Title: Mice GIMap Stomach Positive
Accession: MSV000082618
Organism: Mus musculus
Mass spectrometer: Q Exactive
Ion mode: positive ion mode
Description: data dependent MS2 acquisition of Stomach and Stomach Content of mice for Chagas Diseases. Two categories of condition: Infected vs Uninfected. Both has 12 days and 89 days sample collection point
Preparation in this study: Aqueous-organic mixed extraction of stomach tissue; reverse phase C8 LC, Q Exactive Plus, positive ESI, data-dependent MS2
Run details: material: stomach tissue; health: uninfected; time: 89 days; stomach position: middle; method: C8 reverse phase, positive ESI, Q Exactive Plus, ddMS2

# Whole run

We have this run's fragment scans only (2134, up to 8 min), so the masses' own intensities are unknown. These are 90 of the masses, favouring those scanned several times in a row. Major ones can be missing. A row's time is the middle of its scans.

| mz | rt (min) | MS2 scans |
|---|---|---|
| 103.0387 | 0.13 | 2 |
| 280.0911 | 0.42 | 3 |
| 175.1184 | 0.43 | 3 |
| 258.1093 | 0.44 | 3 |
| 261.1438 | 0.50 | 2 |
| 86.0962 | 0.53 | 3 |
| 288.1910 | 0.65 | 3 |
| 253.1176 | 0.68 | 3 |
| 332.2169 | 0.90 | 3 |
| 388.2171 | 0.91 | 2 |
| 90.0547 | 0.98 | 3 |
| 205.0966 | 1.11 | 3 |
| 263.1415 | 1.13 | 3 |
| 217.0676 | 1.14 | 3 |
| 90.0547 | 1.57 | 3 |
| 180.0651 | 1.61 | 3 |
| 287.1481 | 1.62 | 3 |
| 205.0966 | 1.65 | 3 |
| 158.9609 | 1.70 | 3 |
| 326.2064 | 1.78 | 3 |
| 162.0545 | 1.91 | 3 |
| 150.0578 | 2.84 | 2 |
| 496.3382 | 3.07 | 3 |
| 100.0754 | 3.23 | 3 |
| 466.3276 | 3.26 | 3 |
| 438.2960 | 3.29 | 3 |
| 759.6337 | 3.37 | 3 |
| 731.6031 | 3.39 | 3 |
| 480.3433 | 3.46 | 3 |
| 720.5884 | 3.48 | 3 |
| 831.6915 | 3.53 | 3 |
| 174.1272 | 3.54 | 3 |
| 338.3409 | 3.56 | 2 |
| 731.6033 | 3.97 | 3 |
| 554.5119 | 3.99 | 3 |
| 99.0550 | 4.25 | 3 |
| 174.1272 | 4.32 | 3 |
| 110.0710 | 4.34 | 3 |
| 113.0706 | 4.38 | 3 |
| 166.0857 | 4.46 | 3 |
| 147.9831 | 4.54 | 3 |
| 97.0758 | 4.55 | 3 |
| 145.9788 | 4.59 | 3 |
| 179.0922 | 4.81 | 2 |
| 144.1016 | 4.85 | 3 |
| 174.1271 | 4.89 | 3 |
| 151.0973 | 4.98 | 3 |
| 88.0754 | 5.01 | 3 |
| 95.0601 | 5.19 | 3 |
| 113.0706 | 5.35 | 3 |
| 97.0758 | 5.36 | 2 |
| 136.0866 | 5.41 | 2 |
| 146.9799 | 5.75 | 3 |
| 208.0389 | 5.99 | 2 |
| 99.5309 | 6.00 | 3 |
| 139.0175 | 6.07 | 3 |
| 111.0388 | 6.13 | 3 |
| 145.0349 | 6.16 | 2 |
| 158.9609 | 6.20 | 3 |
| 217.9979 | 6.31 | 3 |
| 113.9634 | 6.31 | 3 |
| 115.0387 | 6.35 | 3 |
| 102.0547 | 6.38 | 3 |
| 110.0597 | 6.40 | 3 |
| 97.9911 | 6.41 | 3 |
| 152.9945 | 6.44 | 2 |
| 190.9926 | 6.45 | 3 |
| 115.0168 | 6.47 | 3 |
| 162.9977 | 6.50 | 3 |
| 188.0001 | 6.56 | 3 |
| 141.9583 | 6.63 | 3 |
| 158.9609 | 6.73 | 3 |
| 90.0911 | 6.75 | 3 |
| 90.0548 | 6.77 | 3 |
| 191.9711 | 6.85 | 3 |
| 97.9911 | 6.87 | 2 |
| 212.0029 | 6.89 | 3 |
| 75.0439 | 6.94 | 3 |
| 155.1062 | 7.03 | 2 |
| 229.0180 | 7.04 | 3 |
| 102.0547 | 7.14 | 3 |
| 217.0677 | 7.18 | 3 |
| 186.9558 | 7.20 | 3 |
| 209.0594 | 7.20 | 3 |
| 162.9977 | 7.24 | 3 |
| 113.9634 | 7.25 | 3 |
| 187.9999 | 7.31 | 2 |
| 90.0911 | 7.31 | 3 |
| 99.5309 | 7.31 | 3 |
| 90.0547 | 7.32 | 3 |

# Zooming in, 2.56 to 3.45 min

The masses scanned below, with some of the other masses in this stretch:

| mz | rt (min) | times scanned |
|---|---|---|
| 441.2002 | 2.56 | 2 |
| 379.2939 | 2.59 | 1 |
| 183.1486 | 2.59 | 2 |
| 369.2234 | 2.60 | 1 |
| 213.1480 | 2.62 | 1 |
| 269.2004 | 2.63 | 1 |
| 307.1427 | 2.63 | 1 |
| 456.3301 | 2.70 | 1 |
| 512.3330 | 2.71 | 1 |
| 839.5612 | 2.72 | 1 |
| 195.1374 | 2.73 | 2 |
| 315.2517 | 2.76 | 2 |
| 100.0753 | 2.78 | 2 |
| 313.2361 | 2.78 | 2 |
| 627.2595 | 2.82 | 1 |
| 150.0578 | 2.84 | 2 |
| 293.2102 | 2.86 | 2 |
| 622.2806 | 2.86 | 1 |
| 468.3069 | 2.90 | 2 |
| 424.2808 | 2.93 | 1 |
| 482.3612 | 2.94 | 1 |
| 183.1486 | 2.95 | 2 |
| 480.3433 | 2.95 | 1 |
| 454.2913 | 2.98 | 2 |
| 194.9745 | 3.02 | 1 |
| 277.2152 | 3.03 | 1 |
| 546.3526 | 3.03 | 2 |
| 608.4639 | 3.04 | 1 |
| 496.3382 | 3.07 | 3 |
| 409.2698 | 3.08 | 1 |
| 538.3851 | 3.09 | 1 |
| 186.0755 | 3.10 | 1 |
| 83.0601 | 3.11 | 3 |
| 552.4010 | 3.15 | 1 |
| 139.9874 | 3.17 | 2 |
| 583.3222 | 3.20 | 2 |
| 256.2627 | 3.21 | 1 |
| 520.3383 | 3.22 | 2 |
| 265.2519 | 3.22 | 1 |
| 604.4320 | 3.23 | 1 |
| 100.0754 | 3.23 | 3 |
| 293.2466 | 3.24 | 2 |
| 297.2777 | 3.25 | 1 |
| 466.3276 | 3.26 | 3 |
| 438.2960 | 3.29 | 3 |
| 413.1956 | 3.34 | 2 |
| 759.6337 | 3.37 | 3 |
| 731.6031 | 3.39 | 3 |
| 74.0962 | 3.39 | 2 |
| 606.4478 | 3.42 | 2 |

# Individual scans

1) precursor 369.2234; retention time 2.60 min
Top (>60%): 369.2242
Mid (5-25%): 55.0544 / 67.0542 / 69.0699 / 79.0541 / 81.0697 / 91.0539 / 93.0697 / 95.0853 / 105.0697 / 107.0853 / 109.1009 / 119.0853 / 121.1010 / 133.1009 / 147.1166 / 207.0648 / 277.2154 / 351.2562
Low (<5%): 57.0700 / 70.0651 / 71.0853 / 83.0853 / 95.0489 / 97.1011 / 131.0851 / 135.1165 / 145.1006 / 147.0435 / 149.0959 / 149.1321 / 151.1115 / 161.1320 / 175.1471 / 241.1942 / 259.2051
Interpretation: Small ions: 161.1320 C12H17+, 151.1115 C10H15O+, 149.1321 C11H17+, 149.0959 C10H13O+, 147.1166 C11H15+, 145.1006 C11H13+, 135.1165 C10H15+, 133.1009 C10H13+, 131.0851 C10H11+, 121.1010 C9H13+, 119.0853 C9H11+, 109.1009 C8H13+, 107.0853 C8H11+, 105.0697 C8H9+, 97.1011 C7H13+, 95.0853 C7H11+, 95.0489 C6H7O+, 93.0697 C7H9+, 91.0539 C7H7+, 83.0853 C6H11+, 81.0697 C6H9+, 79.0541 C6H7+, 71.0853 C5H11+, 70.0651 C4H8N+, 69.0699 C5H9+, 67.0542 C5H7+, 57.0700 C4H9+, 55.0544 C4H7+. Commonly read as 91.0539 (benzyl or tropylium), 70.0651 (proline immonium), though other structures fit.

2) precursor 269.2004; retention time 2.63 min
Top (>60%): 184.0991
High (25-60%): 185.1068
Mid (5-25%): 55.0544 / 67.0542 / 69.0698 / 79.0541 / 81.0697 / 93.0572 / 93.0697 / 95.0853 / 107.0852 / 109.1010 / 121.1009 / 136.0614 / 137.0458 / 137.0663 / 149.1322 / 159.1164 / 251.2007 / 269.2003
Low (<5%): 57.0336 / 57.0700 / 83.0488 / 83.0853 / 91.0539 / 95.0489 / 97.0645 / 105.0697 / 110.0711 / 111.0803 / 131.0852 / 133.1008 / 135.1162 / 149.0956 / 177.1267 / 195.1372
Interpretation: Likely 6PPD, CC(C)CC(C)Nc1ccc(Nc2ccccc2)cc1 (C18H24N2, [M+H]+). (p = 0.81).
Ranked candidates for C18H24N2 [M+H]+: 81% 6PPD, CC(C)CC(C)Nc1ccc(Nc2ccccc2)cc1 | 9% 4-N-(3-methylpentan-2-yl)-1-N-phenylbenzene-1,4-diamine, CCC(C)C(C)Nc1ccc(Nc2ccccc2)cc1 | 5% N-(4-Methylpentan-2-yl)-N-phenylbenzene-1,4-diamine, CC(C)CC(C)N(c1ccccc1)c1ccc(N)cc1 | 5% none of these
Peak assignments: m/z 55.0544 C4H7+ | m/z 57.0700 C4H9+ (piece *CC(C)C) | m/z 67.0542 C5H7+ | m/z 69.0698 C5H9+ | m/z 79.0541 C6H7+ | m/z 81.0697 C6H9+ | m/z 83.0853 C6H11+ | m/z 91.0539 C7H7+ | m/z 93.0697 C7H9+ | m/z 95.0853 C7H11+ | m/z 105.0697 C8H9+ | m/z 107.0852 C8H11+ | m/z 109.1010 C8H13+ | m/z 121.1009 C9H13+ | m/z 131.0852 C10H11+ | m/z 149.1322 C11H17+ | m/z 159.1164 C12H15+ | m/z 184.0991 C12H12N2+• | m/z 185.1068 C12H13N2+ | m/z 269.2003 precursor

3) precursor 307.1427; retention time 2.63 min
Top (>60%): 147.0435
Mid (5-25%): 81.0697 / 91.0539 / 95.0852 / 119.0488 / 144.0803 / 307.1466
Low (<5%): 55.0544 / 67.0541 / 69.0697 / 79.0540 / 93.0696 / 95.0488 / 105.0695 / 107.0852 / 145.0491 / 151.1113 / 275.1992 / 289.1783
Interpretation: Tentatively O=C(C=Cc1ccc(O)cc1)NCCc1c[nH]c2ccccc12 (C19H18N2O2, [M+H]+). (p = 0.50).
Ranked candidates for C19H18N2O2 [M+H]+: 50% O=C(C=Cc1ccc(O)cc1)NCCc1c[nH]c2ccccc12 | 6% O=C(C=Cc1ccc(O)cc1)NCCc1cc2ccccc2[nH]1 | 44% none of these
Peak assignments: m/z 81.0697 C6H9+ | m/z 91.0539 C7H7+ | m/z 93.0696 C7H9+ | m/z 95.0488 C6H7O+ | m/z 95.0852 C7H11+ | m/z 119.0488 C8H7O+ | m/z 144.0803 C10H10N+ | m/z 147.0435 C9H7O2+ | m/z 307.1466 precursor

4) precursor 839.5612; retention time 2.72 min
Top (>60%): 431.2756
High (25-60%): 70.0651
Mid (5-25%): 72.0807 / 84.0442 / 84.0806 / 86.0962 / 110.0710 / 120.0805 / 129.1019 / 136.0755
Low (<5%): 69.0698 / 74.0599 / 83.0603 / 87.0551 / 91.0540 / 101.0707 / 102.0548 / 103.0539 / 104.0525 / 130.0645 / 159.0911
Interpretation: Small ions: 136.0755 C8H10NO+, 129.1019 C6H13N2O+, 120.0805 C8H10N+, 110.0710 C5H8N3+, 86.0962 C5H12N+, 84.0806 C5H10N+, 84.0442 C4H6NO+, 72.0807 C4H10N+, 70.0651 C4H8N+. Commonly read as 86.0962 (leucine or isoleucine immonium), 84.0806 (lysine or pipecolate immonium), 70.0651 (proline immonium), though other structures fit.

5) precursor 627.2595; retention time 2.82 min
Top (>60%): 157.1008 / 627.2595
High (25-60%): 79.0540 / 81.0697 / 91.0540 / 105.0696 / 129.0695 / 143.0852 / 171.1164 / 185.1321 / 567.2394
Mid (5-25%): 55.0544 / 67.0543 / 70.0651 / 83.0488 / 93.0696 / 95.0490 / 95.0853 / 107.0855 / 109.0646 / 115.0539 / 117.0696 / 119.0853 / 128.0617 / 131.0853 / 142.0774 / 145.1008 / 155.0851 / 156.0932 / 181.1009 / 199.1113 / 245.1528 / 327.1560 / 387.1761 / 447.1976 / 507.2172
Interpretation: Precursor loses C2H4O2 to 567.2394, C6H12O6 to 447.1976. Small ions: 171.1164 C13H15+, 157.1008 C12H13+, 155.0851 C12H11+, 145.1008 C11H13+, 143.0852 C11H11+, 131.0853 C10H11+, 129.0695 C10H9+, 119.0853 C9H11+, 117.0696 C9H9+, 115.0539 C9H7+, 109.0646 C7H9O+, 107.0855 C8H11+, 105.0696 C8H9+, 95.0853 C7H11+, 95.0490 C6H7O+, 93.0696 C7H9+, 91.0540 C7H7+, 83.0488 C5H7O+, 81.0697 C6H9+, 79.0540 C6H7+, 70.0651 C4H8N+, 67.0543 C5H7+, 55.0544 C4H7+. Commonly read as 91.0540 (benzyl or tropylium), 70.0651 (proline immonium), though other structures fit. Tentative formulas, best first: C25H43N2O16+, score 0.38.

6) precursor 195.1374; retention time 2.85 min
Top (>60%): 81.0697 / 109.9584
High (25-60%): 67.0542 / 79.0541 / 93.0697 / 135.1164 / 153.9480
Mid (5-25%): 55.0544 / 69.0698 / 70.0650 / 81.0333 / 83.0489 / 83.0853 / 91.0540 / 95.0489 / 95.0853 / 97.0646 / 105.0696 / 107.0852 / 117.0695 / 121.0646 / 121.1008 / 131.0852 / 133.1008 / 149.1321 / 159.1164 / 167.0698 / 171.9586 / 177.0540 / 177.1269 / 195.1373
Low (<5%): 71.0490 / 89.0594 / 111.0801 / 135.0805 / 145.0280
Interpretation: Composition C12H19O2+; not identified further. (p = 1.00).
Peak assignments: m/z 55.0544 C4H7+ | m/z 67.0542 C5H7+ | m/z 69.0698 C5H9+ | m/z 79.0541 C6H7+ | m/z 81.0333 C5H5O+ | m/z 81.0697 C6H9+ | m/z 83.0489 C5H7O+ | m/z 83.0853 C6H11+ | m/z 91.0540 C7H7+ | m/z 93.0697 C7H9+ | m/z 95.0489 C6H7O+ | m/z 95.0853 C7H11+ | m/z 97.0646 C6H9O+ | m/z 105.0696 C8H9+ | m/z 107.0852 C8H11+ | m/z 111.0801 C7H11O+ | m/z 117.0695 C9H9+ | m/z 121.0646 C8H9O+ | m/z 121.1008 C9H13+ | m/z 131.0852 C10H11+ | m/z 133.1008 C10H13+ | m/z 135.1164 C10H15+ | m/z 149.1321 C11H17+ | m/z 159.1164 C12H15+ | m/z 177.1269 C12H17O+ | m/z 195.1373 precursor

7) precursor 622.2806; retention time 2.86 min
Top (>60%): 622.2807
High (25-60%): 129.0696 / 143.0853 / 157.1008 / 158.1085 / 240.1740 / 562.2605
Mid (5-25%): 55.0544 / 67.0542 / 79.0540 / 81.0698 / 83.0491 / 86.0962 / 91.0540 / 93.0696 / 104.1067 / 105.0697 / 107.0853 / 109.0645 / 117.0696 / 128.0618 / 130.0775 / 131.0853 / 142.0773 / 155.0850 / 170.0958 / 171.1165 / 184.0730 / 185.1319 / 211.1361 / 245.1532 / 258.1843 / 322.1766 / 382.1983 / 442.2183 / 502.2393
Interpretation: Precursor loses C2H4O2 to 562.2605, C6H12O6 to 442.2183. Small ions: 171.1165 C13H15+, 170.0958 C12H12N+, 157.1008 C12H13+, 155.0850 C12H11+, 143.0853 C11H11+, 131.0853 C10H11+, 129.0696 C10H9+, 117.0696 C9H9+, 109.0645 C7H9O+, 107.0853 C8H11+, 105.0697 C8H9+, 104.1067 C5H14NO+, 93.0696 C7H9+, 91.0540 C7H7+, 86.0962 C5H12N+, 83.0491 C5H7O+, 81.0698 C6H9+, 79.0540 C6H7+, 67.0542 C5H7+, 55.0544 C4H7+. Commonly read as 104.1067 (choline), 91.0540 (benzyl or tropylium), though other structures fit. Tentative formulas, best first: C24H49NO15P+, score 0.13.

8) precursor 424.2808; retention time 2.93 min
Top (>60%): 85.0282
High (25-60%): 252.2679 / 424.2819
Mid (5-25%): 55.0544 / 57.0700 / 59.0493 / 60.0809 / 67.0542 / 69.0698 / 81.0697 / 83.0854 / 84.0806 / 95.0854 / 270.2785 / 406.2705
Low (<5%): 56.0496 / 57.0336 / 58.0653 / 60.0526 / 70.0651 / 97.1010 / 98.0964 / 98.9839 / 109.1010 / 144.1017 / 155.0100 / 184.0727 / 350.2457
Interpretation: Tentatively the lipid LPE O-15:1 (C20H42NO6P, [M+H]+). (p = 0.68).
Peak assignments: m/z 55.0544 C4H7+ | m/z 57.0336 C3H5O+ | m/z 57.0700 C4H9+ | m/z 59.0493 C3H7O+ | m/z 60.0809 C3H10N+ | m/z 67.0542 C5H7+ | m/z 69.0698 C5H9+ | m/z 81.0697 C6H9+ | m/z 83.0854 C6H11+ | m/z 84.0806 C5H10N+ | m/z 85.0282 C4H5O2+ | m/z 95.0854 C7H11+ | m/z 252.2679 C17H34N+ | m/z 270.2785 C17H36NO+ | m/z 406.2705 C20H41NO5P+ | m/z 424.2819 precursor

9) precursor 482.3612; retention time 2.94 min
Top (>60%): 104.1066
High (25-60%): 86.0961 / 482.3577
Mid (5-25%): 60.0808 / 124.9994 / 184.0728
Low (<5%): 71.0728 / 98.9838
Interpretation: Tentatively the lipid LPC O-16:0 (C24H52NO6P, [M+H]+). (p = 0.68).
Peak assignments: m/z 60.0808 C3H10N+ | m/z 86.0961 C5H12N+ | m/z 104.1066 C5H14NO+ | m/z 124.9994 C2H6O4P+ | m/z 184.0728 C5H15NO4P+ | m/z 482.3577 precursor

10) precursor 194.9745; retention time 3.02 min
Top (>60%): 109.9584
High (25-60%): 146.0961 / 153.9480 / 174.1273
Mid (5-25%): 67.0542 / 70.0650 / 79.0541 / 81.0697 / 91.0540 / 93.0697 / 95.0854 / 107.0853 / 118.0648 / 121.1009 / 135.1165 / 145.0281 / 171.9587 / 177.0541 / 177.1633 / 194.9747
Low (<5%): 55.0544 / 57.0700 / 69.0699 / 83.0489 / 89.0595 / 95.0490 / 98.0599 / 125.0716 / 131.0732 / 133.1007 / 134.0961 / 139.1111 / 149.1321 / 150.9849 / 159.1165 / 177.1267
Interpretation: Likely inorganic or metal-containing ion. A better scan would help confirm this. (p = 0.78)

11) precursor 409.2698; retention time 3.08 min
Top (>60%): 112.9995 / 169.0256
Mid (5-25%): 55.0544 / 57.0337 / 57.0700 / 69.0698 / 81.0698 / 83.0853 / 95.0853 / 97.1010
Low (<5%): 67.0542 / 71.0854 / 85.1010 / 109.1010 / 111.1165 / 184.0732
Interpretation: Likely formula C20H41O6P ([M+H]+, ion C20H42O6P+). (p = 0.90).
Ranked candidates for C20H41O6P [M+H]+: 19% CCCCCCCCCCCCCCCC1OCC(COP(=O)(O)OC)O1 (in silico) | 81% none of these
Peak assignments: m/z 55.0544 C4H7+ | m/z 57.0337 C3H5O+ | m/z 57.0700 C4H9+ | m/z 69.0698 C5H9+ | m/z 71.0854 C5H11+ | m/z 81.0698 C6H9+ | m/z 83.0853 C6H11+ | m/z 95.0853 C7H11+ | m/z 97.1010 C7H13+ | m/z 112.9995 CH6O4P+ | m/z 169.0256 C4H10O5P+

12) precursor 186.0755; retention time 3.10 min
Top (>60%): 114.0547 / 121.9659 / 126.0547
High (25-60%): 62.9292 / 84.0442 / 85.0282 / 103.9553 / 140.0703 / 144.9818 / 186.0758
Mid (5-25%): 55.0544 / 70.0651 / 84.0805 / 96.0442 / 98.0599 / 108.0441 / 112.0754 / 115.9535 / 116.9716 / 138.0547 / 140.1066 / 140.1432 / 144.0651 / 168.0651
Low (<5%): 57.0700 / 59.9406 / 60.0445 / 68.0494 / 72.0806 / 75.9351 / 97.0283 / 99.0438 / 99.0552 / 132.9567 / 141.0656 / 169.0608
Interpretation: Tentative composition C8H12NO4+. (p = 0.75).
Peak assignments: m/z 55.0544 C4H7+ | m/z 57.0700 C4H9+ | m/z 60.0445 C2H6NO+ | m/z 68.0494 C4H6N+ | m/z 70.0651 C4H8N+ | m/z 72.0806 C4H10N+ | m/z 84.0442 C4H6NO+ | m/z 84.0805 C5H10N+ | m/z 85.0282 C4H5O2+ | m/z 96.0442 C5H6NO+ | m/z 97.0283 C5H5O2+ | m/z 98.0599 C5H8NO+ | m/z 99.0438 C5H7O2+ | m/z 108.0441 C6H6NO+ | m/z 112.0754 C6H10NO+ | m/z 114.0547 C5H8NO2+ | m/z 126.0547 C6H8NO2+ | m/z 138.0547 C7H8NO2+ | m/z 140.0703 C7H10NO2+ | m/z 144.0651 C6H10NO3+ | m/z 168.0651 C8H10NO3+ | m/z 186.0758 precursor

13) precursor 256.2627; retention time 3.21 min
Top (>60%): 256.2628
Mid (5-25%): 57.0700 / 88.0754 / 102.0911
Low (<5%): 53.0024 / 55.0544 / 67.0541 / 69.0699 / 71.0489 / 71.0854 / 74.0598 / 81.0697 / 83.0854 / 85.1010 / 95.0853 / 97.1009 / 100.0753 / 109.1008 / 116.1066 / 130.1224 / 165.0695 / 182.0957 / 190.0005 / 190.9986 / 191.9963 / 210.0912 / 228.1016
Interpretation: Likely Palmitamide, CCCCCCCCCCCCCCCC(N)=O or a close isomer (C16H33NO, [M+H]+). (p = 0.86). Likely class: Fatty Acyls.
Peak assignments: m/z 55.0544 C4H7+ | m/z 57.0700 C4H9+ | m/z 67.0541 C5H7+ | m/z 69.0699 C5H9+ | m/z 71.0489 C4H7O+ | m/z 71.0854 C5H11+ | m/z 74.0598 C3H8NO+ | m/z 81.0697 C6H9+ | m/z 83.0854 C6H11+ | m/z 85.1010 C6H13+ | m/z 88.0754 C4H10NO+ | m/z 95.0853 C7H11+ | m/z 97.1009 C7H13+ | m/z 100.0753 C5H10NO+ | m/z 102.0911 C5H12NO+ | m/z 109.1008 C8H13+ | m/z 116.1066 C6H14NO+ | m/z 130.1224 C7H16NO+ | m/z 256.2628 precursor

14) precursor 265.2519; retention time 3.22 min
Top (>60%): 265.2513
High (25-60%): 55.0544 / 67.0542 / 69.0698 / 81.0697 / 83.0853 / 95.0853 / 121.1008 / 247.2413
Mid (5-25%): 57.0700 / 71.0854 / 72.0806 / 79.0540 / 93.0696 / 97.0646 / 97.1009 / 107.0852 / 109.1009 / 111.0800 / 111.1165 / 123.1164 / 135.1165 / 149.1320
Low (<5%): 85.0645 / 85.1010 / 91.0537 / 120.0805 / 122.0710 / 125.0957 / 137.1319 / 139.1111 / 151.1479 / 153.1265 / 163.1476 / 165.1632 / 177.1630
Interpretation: Composition C18H33O+; not identified further. (p = 1.00).
Peak assignments: m/z 55.0544 C4H7+ | m/z 57.0700 C4H9+ | m/z 67.0542 C5H7+ | m/z 69.0698 C5H9+ | m/z 71.0854 C5H11+ | m/z 79.0540 C6H7+ | m/z 81.0697 C6H9+ | m/z 83.0853 C6H11+ | m/z 85.0645 C5H9O+ | m/z 85.1010 C6H13+ | m/z 91.0537 C7H7+ | m/z 93.0696 C7H9+ | m/z 95.0853 C7H11+ | m/z 97.0646 C6H9O+ | m/z 97.1009 C7H13+ | m/z 107.0852 C8H11+ | m/z 109.1009 C8H13+ | m/z 111.0800 C7H11O+ | m/z 111.1165 C8H15+ | m/z 121.1008 C9H13+ | m/z 123.1164 C9H15+ | m/z 125.0957 C8H13O+ | m/z 135.1165 C10H15+ | m/z 137.1319 C10H17+ | m/z 139.1111 C9H15O+ | m/z 149.1320 C11H17+ | m/z 151.1479 C11H19+ | m/z 153.1265 C10H17O+ | m/z 163.1476 C12H19+ | m/z 165.1632 C12H21+ | m/z 177.1630 C13H21+ | m/z 247.2413 C18H31+ | m/z 265.2513 precursor

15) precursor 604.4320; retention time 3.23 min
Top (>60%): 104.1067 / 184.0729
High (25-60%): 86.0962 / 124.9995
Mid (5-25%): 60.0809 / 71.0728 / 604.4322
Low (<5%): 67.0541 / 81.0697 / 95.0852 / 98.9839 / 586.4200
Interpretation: lysophosphatidylcholine; LPC 24:2; C32H62NO7P; [M+H]+.
Peak assignments: m/z 60.0809 C3H10N+ | m/z 86.0962 C5H12N+ | m/z 98.9839 H4O4P+ | m/z 104.1067 C5H14NO+ | m/z 124.9995 C2H6O4P+ | m/z 184.0729 C5H15NO4P+ | m/z 586.4200 C32H61NO6P+ | m/z 604.4322 precursor

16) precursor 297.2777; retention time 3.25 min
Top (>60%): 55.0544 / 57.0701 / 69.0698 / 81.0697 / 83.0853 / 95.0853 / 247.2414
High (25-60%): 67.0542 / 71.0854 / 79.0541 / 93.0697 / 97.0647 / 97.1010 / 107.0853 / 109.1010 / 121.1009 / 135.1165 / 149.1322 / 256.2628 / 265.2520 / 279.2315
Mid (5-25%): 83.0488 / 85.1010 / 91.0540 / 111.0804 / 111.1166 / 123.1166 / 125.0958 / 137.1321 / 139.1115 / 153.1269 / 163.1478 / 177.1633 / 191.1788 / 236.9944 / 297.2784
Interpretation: Tentatively the lipid FA 18:1 methyl ester (C19H36O2, [M+H]+). (p = 0.65).
Peak assignments: m/z 55.0544 C4H7+ | m/z 57.0701 C4H9+ | m/z 67.0542 C5H7+ | m/z 69.0698 C5H9+ | m/z 71.0854 C5H11+ | m/z 79.0541 C6H7+ | m/z 81.0697 C6H9+ | m/z 83.0488 C5H7O+ | m/z 83.0853 C6H11+ | m/z 85.1010 C6H13+ | m/z 91.0540 C7H7+ | m/z 93.0697 C7H9+ | m/z 95.0853 C7H11+ | m/z 97.0647 C6H9O+ | m/z 97.1010 C7H13+ | m/z 107.0853 C8H11+ | m/z 109.1010 C8H13+ | m/z 111.0804 C7H11O+ | m/z 111.1166 C8H15+ | m/z 121.1009 C9H13+ | m/z 123.1166 C9H15+ | m/z 125.0958 C8H13O+ | m/z 135.1165 C10H15+ | m/z 137.1321 C10H17+ | m/z 139.1115 C9H15O+ | m/z 149.1322 C11H17+ | m/z 153.1269 C10H17O+ | m/z 163.1478 C12H19+ | m/z 247.2414 C18H31+ | m/z 265.2520 C18H33O+ | m/z 297.2784 precursor

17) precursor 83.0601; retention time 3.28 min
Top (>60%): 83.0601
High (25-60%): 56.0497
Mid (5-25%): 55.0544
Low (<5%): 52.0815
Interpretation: Likely formula C4H6N2 ([M+H]+, ion C4H7N2+). (p = 0.99).
Ranked candidates for C4H6N2 [M+H]+: 35% Fomepizole, Cc1cn[nH]c1 | 12% 1-Methylimidazole, Cn1ccnc1 | 10% 4-methylimidazole, Cc1cnc[nH]1 | 43% none of these
Peak assignments: m/z 56.0497 C3H6N+ | m/z 83.0601 precursor

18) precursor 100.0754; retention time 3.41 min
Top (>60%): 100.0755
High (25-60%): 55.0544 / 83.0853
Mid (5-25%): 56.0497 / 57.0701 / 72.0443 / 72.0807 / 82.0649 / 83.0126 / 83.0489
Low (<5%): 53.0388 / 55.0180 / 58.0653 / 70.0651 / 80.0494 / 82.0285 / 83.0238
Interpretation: Likely formula C5H9NO ([M+H]+, ion C5H10NO+). (p = 0.72).
Peak assignments: m/z 55.0180 C3H3O+ | m/z 55.0544 C4H7+ | m/z 56.0497 C3H6N+ | m/z 57.0701 C4H9+ | m/z 58.0653 C3H8N+ | m/z 72.0443 C3H6NO+ | m/z 72.0807 C4H10N+ | m/z 82.0649 C5H8N+ | m/z 83.0489 C5H7O+ | m/z 100.0755 precursor

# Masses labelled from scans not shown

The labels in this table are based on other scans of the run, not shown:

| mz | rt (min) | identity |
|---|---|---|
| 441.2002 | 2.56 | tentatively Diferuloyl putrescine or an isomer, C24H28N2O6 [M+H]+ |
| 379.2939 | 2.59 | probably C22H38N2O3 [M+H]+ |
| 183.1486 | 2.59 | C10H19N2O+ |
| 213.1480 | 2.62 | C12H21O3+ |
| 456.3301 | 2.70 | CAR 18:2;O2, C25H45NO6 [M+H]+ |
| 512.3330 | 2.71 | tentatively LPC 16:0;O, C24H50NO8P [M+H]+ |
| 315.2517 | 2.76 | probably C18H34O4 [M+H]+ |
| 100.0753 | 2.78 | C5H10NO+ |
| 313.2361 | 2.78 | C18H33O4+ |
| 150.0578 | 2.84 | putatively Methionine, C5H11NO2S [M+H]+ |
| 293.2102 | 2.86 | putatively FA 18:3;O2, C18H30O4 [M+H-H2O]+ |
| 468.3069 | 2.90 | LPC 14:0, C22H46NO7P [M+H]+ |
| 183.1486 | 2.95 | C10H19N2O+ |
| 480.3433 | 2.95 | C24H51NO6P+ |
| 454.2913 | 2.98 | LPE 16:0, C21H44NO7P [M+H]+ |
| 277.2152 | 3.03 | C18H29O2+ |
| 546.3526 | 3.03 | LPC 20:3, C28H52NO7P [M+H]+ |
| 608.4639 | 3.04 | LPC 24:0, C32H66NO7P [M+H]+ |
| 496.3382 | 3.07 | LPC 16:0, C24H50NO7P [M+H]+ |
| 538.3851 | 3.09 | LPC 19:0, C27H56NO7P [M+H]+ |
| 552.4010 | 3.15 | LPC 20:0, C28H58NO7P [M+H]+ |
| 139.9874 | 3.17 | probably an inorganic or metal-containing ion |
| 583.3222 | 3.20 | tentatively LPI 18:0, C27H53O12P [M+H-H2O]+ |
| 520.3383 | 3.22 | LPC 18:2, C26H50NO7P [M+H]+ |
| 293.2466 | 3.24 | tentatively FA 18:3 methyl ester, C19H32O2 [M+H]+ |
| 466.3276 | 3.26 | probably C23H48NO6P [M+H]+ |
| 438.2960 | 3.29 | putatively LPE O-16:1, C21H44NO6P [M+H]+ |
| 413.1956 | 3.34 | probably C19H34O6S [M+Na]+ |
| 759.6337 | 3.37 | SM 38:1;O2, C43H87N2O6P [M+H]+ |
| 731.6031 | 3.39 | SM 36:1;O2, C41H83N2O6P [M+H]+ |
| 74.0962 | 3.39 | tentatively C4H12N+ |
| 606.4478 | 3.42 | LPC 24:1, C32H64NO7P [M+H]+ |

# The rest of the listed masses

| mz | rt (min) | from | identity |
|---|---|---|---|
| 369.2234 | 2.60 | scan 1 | no label |
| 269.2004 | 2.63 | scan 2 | likely 6PPD, C18H24N2 [M+H]+, usually a lab contaminant |
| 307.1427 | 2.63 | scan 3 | tentatively O=C(C=Cc1ccc(O)cc1)NCCc1c[nH]c2ccccc12, C19H18N2O2 [M+H]+ |
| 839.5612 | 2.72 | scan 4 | no label |
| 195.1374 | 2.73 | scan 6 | C12H19O2+ |
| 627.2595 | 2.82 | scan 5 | no label |
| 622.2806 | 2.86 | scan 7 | no label |
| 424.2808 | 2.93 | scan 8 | tentatively LPE O-15:1, C20H42NO6P [M+H]+ |
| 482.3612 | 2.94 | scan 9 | tentatively LPC O-16:0, C24H52NO6P [M+H]+ |
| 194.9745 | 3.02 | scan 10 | probably an inorganic or metal-containing ion |
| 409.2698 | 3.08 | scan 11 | probably C20H41O6P [M+H]+ |
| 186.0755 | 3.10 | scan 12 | tentatively C8H12NO4+ |
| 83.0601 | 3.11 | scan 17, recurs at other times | probably C4H6N2 [M+H]+ (perhaps background, or a peak's tail) |
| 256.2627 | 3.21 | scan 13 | likely Palmitamide or an isomer, C16H33NO [M+H]+, usually a lab contaminant |
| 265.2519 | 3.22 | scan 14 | C18H33O+ |
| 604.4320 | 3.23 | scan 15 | LPC 24:2, C32H62NO7P [M+H]+ |
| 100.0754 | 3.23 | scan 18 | probably C5H9NO [M+H]+ |
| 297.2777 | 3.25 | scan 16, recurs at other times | tentatively FA 18:1 methyl ester, C19H36O2 [M+H]+ (perhaps background, or a peak's tail) |